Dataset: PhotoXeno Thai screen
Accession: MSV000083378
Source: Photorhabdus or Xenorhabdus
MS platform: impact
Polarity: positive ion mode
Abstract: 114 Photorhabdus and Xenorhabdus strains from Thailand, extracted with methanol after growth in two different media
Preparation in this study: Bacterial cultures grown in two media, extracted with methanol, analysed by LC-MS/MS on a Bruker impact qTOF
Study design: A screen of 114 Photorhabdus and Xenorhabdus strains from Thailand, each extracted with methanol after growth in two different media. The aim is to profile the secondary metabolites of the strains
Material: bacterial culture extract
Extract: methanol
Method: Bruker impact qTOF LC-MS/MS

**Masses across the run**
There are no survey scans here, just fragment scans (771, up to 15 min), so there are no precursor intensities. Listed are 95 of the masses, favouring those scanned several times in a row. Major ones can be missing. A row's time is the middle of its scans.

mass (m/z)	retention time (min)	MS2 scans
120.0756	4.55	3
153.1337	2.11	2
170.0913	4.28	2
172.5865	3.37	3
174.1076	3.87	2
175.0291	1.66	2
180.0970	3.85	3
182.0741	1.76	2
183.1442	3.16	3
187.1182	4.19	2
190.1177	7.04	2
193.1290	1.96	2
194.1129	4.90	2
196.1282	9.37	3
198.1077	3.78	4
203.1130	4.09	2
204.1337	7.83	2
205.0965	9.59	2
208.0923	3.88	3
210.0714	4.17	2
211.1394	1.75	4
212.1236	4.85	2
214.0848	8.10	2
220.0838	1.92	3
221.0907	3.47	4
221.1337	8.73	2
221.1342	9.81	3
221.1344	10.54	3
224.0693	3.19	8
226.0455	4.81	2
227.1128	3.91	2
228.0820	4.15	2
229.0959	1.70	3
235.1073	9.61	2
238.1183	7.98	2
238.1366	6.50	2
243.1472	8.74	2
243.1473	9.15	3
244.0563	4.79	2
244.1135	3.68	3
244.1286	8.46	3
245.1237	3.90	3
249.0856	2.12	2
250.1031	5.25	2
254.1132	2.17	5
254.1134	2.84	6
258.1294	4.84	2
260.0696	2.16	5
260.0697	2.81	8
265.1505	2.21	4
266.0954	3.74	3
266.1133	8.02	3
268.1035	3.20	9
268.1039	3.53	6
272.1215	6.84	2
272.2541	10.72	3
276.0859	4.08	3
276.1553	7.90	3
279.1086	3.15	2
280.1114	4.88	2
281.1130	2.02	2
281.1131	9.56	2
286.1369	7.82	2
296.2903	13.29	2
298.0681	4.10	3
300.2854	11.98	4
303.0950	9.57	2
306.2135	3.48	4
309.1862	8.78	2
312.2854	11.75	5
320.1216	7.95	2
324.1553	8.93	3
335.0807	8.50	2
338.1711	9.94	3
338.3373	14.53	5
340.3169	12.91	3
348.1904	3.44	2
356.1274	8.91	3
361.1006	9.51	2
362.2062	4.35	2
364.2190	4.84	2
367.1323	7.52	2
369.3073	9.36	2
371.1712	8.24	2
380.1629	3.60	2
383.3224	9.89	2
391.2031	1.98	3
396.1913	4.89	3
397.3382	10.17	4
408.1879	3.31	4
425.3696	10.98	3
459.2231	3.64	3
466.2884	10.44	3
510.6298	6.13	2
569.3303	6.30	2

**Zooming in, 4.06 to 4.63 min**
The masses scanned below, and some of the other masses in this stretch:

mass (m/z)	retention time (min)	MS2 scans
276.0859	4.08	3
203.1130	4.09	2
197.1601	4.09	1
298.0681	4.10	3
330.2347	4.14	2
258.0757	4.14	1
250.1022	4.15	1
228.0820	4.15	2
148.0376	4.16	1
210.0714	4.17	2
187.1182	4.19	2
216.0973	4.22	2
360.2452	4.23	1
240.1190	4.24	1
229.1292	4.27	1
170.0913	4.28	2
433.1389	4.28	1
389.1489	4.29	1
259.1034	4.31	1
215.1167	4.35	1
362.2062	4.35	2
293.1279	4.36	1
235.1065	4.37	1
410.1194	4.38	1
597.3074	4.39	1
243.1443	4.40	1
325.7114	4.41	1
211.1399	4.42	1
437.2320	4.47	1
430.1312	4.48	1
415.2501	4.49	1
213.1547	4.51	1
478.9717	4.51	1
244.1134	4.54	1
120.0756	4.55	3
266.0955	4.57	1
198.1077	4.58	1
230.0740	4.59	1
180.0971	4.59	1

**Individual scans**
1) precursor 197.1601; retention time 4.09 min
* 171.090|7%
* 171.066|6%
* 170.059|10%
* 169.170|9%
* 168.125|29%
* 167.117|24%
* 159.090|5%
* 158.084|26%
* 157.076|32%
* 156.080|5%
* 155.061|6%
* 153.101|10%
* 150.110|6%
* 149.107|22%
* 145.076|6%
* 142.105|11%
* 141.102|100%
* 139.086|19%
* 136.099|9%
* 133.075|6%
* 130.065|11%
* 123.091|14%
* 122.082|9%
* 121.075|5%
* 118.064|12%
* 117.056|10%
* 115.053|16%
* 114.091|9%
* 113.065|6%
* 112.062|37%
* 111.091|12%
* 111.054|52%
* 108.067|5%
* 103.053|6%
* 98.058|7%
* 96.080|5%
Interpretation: Not annotated.

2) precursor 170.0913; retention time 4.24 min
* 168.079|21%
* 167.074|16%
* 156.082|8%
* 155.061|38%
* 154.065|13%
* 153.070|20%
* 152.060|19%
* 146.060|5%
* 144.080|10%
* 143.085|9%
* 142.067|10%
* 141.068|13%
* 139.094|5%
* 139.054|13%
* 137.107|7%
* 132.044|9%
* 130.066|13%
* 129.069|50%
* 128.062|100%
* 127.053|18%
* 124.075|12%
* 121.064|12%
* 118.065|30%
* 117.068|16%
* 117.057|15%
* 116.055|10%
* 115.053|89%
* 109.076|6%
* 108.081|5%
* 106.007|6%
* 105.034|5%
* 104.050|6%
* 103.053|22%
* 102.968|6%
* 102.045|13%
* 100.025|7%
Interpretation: Tentative composition C7H12N3O2+. Much of the strong signal is not assigned to this ion.

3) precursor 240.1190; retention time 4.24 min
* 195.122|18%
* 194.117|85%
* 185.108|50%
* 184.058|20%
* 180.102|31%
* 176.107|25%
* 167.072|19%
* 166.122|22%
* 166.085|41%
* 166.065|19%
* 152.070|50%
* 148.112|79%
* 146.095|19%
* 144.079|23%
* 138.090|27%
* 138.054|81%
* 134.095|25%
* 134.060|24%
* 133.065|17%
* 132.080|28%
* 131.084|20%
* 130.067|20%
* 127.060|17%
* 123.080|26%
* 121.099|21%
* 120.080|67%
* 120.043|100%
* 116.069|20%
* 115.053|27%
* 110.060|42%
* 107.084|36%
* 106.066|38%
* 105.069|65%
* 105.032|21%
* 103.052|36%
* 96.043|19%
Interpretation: Tentative composition C12H18NO4+. This scan alone may not settle the call. Estimated probability 0.76.
Possible structures for C12H17NO4 [M+H]+ (probability):
  CC1=C(C(=O)O)C(C(C)C)C(C(=O)O)=C(C)N1 (0.11)
  CCCC1C(C(=O)O)=C(C)NC(C)=C1C(=O)O (0.07)
  other (0.82)
Peak assignments:
  194.117 = C11H16NO2+
  184.058 = C8H10NO4+
  180.102 = C10H14NO2+
  176.107 = C11H14NO+
  166.122 = C10H16NO+
  166.085 = C9H12NO2+
  152.070 = C8H10NO2+
  148.112 = C10H14N+
  146.095 = C10H12N+
  144.079 = C10H10N+
  138.090 = C8H12NO+
  138.054 = C7H8NO2+
  134.095 = C9H12N+
  134.060 = C8H8NO+
  133.065 = C9H9O+
  132.080 = C9H10N+
  131.084 = C10H11+
  123.080 = C8H11O+
  121.099 = C9H13+
  120.043 = C7H6NO+
  116.069 = C5H10NO2+
  115.053 = C9H7+
  110.060 = C6H8NO+
  107.084 = C8H11+
  106.066 = C7H8N+
  105.069 = C8H9+
  105.032 = C7H5O+
  103.052 = C8H7+
  96.043 = C5H6NO+

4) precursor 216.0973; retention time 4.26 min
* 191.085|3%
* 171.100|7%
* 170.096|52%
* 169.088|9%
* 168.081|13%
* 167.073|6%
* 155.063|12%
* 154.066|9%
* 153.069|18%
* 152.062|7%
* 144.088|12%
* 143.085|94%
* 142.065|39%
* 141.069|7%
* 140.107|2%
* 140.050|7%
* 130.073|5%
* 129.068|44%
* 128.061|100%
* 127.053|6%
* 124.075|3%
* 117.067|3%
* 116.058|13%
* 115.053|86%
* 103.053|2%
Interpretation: Ion C13H14NO2+, likely [M+H]+ of C13H13NO2; structure open. Estimated probability 0.78.
Peak assignments:
  170.096 = C12H12N+
  168.081 = C12H10N+
  154.066 = C11H8N+
  153.069 = C12H9+
  143.085 = C11H11+
  142.065 = C10H8N+
  141.069 = C11H9+
  140.050 = C10H6N+
  129.068 = C10H9+
  127.053 = C10H7+
  115.053 = C9H7+

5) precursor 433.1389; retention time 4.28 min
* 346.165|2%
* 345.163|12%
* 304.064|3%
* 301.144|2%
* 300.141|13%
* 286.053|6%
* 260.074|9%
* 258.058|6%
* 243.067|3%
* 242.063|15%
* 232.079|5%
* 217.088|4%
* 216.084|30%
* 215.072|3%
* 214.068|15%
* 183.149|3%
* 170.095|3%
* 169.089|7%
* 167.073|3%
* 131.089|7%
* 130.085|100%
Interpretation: Formula candidates: C21H25N2O6S+, score 0.09.

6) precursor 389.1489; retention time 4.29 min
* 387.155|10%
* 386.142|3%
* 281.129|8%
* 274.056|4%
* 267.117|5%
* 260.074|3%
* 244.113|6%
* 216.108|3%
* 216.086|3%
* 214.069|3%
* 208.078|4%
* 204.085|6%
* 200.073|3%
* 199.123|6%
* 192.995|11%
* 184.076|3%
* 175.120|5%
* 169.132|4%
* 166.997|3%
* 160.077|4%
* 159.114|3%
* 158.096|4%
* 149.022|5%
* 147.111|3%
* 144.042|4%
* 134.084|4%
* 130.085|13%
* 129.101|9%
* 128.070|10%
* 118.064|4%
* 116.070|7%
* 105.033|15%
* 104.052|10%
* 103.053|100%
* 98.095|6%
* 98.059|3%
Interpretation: Fragments with one fitting formula: 116.070 C5H10NO2+, 98.095 C6H12N+. Formula candidates: C20H25N2O4S+, score 0.13.

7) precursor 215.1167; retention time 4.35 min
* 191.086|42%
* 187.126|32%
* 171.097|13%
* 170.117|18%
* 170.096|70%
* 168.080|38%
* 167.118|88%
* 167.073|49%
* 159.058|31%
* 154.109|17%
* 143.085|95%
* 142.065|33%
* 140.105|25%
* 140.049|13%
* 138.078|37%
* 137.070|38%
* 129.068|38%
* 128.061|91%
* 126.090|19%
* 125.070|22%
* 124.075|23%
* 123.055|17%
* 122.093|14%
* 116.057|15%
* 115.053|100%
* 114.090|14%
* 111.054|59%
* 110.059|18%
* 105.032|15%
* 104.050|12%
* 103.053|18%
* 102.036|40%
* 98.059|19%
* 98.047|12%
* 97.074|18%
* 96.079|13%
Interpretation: Losses from the precursor: CH3NO to 170.096, C6H6 to 137.070. Formula candidates: C13H15N2O+, score 0.73. If right, neutral C13H14N2O, [M+H]+. Under C13H15N2O+: assigned ions: 170.096 C12H12N+, 168.080 C12H10N+, 143.085 C11H11+, 142.065 C10H8N+, 140.049 C10H6N+, 137.070 C7H9N2O+, 129.068 C10H9+, 126.090 C7H12NO+, 125.070 C6H9N2O+, 124.075 C7H10NO+, 123.055 C6H7N2O+, 115.053 C9H7+, 111.054 C5H7N2O+, 110.059 C6H8NO+, 105.032 C7H5O+, 104.050 C7H6N+, 103.053 C8H7+, 98.059 C5H8NO+, 97.074 C5H9N2+, 96.079 C6H10N+.

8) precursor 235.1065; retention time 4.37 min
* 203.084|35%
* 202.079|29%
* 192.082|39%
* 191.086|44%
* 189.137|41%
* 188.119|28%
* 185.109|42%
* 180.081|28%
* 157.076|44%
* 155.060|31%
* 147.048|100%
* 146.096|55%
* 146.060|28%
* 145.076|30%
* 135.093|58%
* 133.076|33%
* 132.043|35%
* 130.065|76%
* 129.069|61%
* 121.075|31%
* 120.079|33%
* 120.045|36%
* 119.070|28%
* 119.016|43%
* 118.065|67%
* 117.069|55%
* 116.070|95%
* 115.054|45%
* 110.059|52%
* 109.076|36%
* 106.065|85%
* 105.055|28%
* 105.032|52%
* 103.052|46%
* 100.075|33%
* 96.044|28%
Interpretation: Losses from the precursor: C5H7NO3 to 106.065. Fragments with one fitting formula: 116.070 C5H10NO2+.

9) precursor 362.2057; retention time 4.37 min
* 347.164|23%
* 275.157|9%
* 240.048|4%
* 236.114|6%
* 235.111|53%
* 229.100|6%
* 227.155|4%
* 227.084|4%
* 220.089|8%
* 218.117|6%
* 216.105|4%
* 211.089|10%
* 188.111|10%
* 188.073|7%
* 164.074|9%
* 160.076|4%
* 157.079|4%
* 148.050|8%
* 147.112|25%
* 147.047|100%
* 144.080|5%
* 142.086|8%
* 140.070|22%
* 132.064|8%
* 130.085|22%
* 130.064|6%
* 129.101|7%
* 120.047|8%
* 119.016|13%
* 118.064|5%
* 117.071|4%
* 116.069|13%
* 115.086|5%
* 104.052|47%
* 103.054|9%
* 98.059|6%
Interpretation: Fragments with one fitting formula: 132.064 C5H10NO3+, 116.069 C5H10NO2+.

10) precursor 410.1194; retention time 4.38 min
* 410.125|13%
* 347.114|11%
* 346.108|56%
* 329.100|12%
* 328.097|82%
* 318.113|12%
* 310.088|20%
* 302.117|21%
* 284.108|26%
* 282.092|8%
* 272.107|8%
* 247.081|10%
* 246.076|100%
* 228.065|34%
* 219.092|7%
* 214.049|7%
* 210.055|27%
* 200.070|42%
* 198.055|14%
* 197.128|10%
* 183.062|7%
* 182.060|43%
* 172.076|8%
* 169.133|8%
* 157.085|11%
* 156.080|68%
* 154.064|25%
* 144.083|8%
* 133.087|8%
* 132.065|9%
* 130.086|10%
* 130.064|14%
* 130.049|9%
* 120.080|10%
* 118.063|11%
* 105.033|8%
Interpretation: Formula candidates: C22H20NO7+, score 0.20; C14H24N3O9S+, score 0.10.

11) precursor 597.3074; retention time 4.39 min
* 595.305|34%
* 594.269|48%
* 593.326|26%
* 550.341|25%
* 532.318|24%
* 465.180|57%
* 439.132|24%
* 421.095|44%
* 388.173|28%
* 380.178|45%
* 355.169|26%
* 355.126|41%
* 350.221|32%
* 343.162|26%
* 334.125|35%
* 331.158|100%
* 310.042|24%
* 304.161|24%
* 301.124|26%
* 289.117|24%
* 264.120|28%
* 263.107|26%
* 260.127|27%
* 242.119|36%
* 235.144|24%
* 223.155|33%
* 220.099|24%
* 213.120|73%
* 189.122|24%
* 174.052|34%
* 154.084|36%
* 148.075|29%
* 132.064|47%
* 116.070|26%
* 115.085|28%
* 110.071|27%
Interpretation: Fragments with one fitting formula: 132.064 C5H10NO3+, 116.070 C5H10NO2+, 115.085 C5H11N2O+.

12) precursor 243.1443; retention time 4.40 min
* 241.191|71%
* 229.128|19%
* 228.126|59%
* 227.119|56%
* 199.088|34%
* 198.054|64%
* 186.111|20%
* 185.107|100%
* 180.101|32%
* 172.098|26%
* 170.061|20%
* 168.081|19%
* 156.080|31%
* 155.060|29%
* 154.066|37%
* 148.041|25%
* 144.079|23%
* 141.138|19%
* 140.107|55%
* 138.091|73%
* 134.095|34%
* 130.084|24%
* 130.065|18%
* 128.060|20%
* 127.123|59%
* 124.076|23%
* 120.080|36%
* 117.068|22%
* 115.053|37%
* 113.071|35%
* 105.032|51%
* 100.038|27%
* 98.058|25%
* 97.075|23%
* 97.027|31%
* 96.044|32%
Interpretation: Fragments with one fitting formula: 141.138 C8H17N2+, 127.123 C7H15N2+, 113.071 C5H9N2O+.

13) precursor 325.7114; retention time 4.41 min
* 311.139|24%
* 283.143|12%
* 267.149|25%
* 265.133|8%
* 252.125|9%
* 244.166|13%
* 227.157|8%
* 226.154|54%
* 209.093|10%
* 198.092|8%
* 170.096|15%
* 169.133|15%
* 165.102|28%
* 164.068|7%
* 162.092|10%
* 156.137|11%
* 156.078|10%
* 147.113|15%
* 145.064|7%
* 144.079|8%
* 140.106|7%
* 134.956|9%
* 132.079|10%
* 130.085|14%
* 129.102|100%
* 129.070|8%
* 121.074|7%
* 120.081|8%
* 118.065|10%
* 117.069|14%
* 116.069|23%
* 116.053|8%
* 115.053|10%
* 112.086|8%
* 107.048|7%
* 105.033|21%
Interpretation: Fragments with one fitting formula: 116.069 C5H10NO2+.

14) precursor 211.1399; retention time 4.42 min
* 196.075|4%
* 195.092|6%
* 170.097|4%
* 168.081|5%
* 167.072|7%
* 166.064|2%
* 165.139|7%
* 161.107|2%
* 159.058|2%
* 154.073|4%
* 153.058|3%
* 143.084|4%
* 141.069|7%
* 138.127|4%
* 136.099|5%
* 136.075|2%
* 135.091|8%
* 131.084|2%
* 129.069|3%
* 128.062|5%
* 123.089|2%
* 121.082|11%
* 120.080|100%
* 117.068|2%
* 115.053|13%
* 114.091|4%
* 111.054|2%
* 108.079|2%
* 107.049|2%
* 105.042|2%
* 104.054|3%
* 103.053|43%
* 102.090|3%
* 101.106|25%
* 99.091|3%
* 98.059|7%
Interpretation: Ion C11H19N2O2+, likely [M+H]+ of C11H18N2O2; structure open. Estimated probability 0.70.
Peak assignments:
  165.139 = C10H17N2+
  138.127 = C9H16N+
  135.091 = C8H11N2+
  115.053 = C9H7+
  114.091 = C6H12NO+
  103.053 = C8H7+
  101.106 = C5H13N2+
  98.059 = C5H8NO+

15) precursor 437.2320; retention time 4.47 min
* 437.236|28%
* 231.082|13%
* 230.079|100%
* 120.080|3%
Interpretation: Likely Nonaethylene glycol, OCCOCCOCCOCCOCCOCCOCCOCCOCCO (C18H38O10, [M+Na]+). Another ion of the same compound would help confirm this. Estimated probability 0.70.

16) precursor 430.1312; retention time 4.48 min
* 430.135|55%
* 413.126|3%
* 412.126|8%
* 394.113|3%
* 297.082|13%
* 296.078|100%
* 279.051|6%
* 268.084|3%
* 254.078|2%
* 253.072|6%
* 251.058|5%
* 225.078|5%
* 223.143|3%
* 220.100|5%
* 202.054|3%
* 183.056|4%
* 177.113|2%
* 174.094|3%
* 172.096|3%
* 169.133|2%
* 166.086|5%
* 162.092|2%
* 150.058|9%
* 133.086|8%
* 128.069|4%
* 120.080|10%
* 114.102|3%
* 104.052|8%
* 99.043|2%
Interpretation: Likely O=c1[nH]c(=O)c2nc(-c3c[nH]c4ccccc34)c(=O)n(CC(O)C(O)C(O)CO)c2[nH]1 (C19H19N5O7, [M+H]+). Estimated probability 0.72. Likely class: Pteridines and derivatives.
Possible structures for C19H19N5O7 [M+H]+ (probability):
  O=c1[nH]c(=O)c2nc(-c3c[nH]c4ccccc34)c(=O)n(CC(O)C(O)C(O)CO)c2[nH]1 (0.72)
  other (0.28)
Peak assignments:
  430.135 = precursor
  412.126 = C19H18N5O6+
  225.078 = C12H9N4O+
  166.086 = C9H12NO2+
  133.086 = C6H13O3+

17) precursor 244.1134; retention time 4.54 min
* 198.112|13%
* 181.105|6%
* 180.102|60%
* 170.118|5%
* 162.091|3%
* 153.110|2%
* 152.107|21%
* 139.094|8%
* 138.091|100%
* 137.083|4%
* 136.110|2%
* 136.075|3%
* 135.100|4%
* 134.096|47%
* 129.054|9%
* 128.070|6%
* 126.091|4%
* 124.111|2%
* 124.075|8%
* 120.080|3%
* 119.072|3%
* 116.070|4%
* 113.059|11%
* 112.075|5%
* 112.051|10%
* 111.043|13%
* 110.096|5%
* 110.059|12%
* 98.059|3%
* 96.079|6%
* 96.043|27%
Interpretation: Tentative composition C11H18NO5+. This scan alone may not settle the call. Estimated probability 0.75.
Peak assignments:
  198.112 = C10H16NO3+
  180.102 = C10H14NO2+
  170.118 = C9H16NO2+
  152.107 = C9H14NO+
  138.091 = C8H12NO+
  134.096 = C9H12N+
  129.054 = C6H9O3+
  128.070 = C6H10NO2+
  124.075 = C7H10NO+
  113.059 = C6H9O2+
  112.075 = C6H10NO+
  111.043 = C6H7O2+
  110.096 = C7H12N+
  110.059 = C6H8NO+
  96.079 = C6H10N+
  96.043 = C5H6NO+

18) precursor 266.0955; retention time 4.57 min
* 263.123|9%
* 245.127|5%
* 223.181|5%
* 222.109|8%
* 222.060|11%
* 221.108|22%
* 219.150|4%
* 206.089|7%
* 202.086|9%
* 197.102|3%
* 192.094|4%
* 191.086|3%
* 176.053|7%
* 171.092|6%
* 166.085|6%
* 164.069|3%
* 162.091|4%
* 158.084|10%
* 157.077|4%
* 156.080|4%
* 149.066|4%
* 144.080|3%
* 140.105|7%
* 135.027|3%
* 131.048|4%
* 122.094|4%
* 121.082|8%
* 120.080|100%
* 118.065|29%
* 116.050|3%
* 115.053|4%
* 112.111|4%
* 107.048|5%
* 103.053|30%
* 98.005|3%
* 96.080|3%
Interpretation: Tentative composition C11H17NNaO5+. Another ion of the same compound would help confirm this. Estimated probability 0.59.
Peak assignments:
  166.085 = C9H12NO2+
  131.048 = C9H7O+
  122.094 = C6H13NNa+
  118.065 = C8H8N+
  115.053 = C9H7+
  112.111 = C7H14N+
  107.048 = C7H7O+

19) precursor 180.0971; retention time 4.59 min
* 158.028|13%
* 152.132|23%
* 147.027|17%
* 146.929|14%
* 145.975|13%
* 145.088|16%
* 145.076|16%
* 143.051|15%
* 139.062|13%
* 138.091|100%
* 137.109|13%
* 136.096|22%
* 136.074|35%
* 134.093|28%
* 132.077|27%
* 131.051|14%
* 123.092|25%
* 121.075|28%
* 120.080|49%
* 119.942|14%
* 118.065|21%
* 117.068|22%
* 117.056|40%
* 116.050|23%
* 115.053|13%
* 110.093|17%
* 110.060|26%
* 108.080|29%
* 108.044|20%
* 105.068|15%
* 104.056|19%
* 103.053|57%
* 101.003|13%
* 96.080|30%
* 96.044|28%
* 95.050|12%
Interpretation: Losses from the precursor: CH2O2 to 134.093.

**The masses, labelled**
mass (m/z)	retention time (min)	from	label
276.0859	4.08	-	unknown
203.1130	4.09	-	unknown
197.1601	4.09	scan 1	unknown
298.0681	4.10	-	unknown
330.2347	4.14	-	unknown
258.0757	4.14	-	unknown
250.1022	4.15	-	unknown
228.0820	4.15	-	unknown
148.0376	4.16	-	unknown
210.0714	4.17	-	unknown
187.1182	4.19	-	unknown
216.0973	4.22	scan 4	probably C13H13NO2 [M+H]+
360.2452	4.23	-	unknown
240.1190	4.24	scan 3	tentatively C12H18NO4+
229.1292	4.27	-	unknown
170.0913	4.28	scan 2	tentatively C7H12N3O2+ (the spectrum may be mixed)
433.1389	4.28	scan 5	unknown
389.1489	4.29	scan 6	unknown
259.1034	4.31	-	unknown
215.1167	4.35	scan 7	unknown
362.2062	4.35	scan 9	unknown
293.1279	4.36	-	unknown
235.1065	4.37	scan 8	unknown
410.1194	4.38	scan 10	unknown
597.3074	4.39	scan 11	unknown
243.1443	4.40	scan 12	unknown
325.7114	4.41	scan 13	unknown
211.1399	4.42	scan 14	probably C11H18N2O2 [M+H]+
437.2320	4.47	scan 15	likely Nonaethylene glycol, C18H38O10 [M+Na]+, usually a lab contaminant
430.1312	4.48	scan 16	likely O=c1[nH]c(=O)c2nc(-c3c[nH]c4ccccc34)c(=O)n(CC(O)C(O)C(O)CO)c2[nH]1, C19H19N5O7 [M+H]+
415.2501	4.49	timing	probably [M+H]+ of the molecule that gives 437.2320 (likely Nonaethylene glycol), usually a lab contaminant
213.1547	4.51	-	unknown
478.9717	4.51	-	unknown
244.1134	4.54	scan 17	tentatively C11H18NO5+
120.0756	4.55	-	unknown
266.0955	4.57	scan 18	tentatively C11H17NNaO5+
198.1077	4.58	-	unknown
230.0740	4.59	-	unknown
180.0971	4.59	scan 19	unknown

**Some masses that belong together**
- At 4.47 min, 2 masses probably come from one molecule, likely Nonaethylene glycol (C18H38O10), usually a lab contaminant: 437.2320 [M+Na]+ and 415.2501 [M+H]+.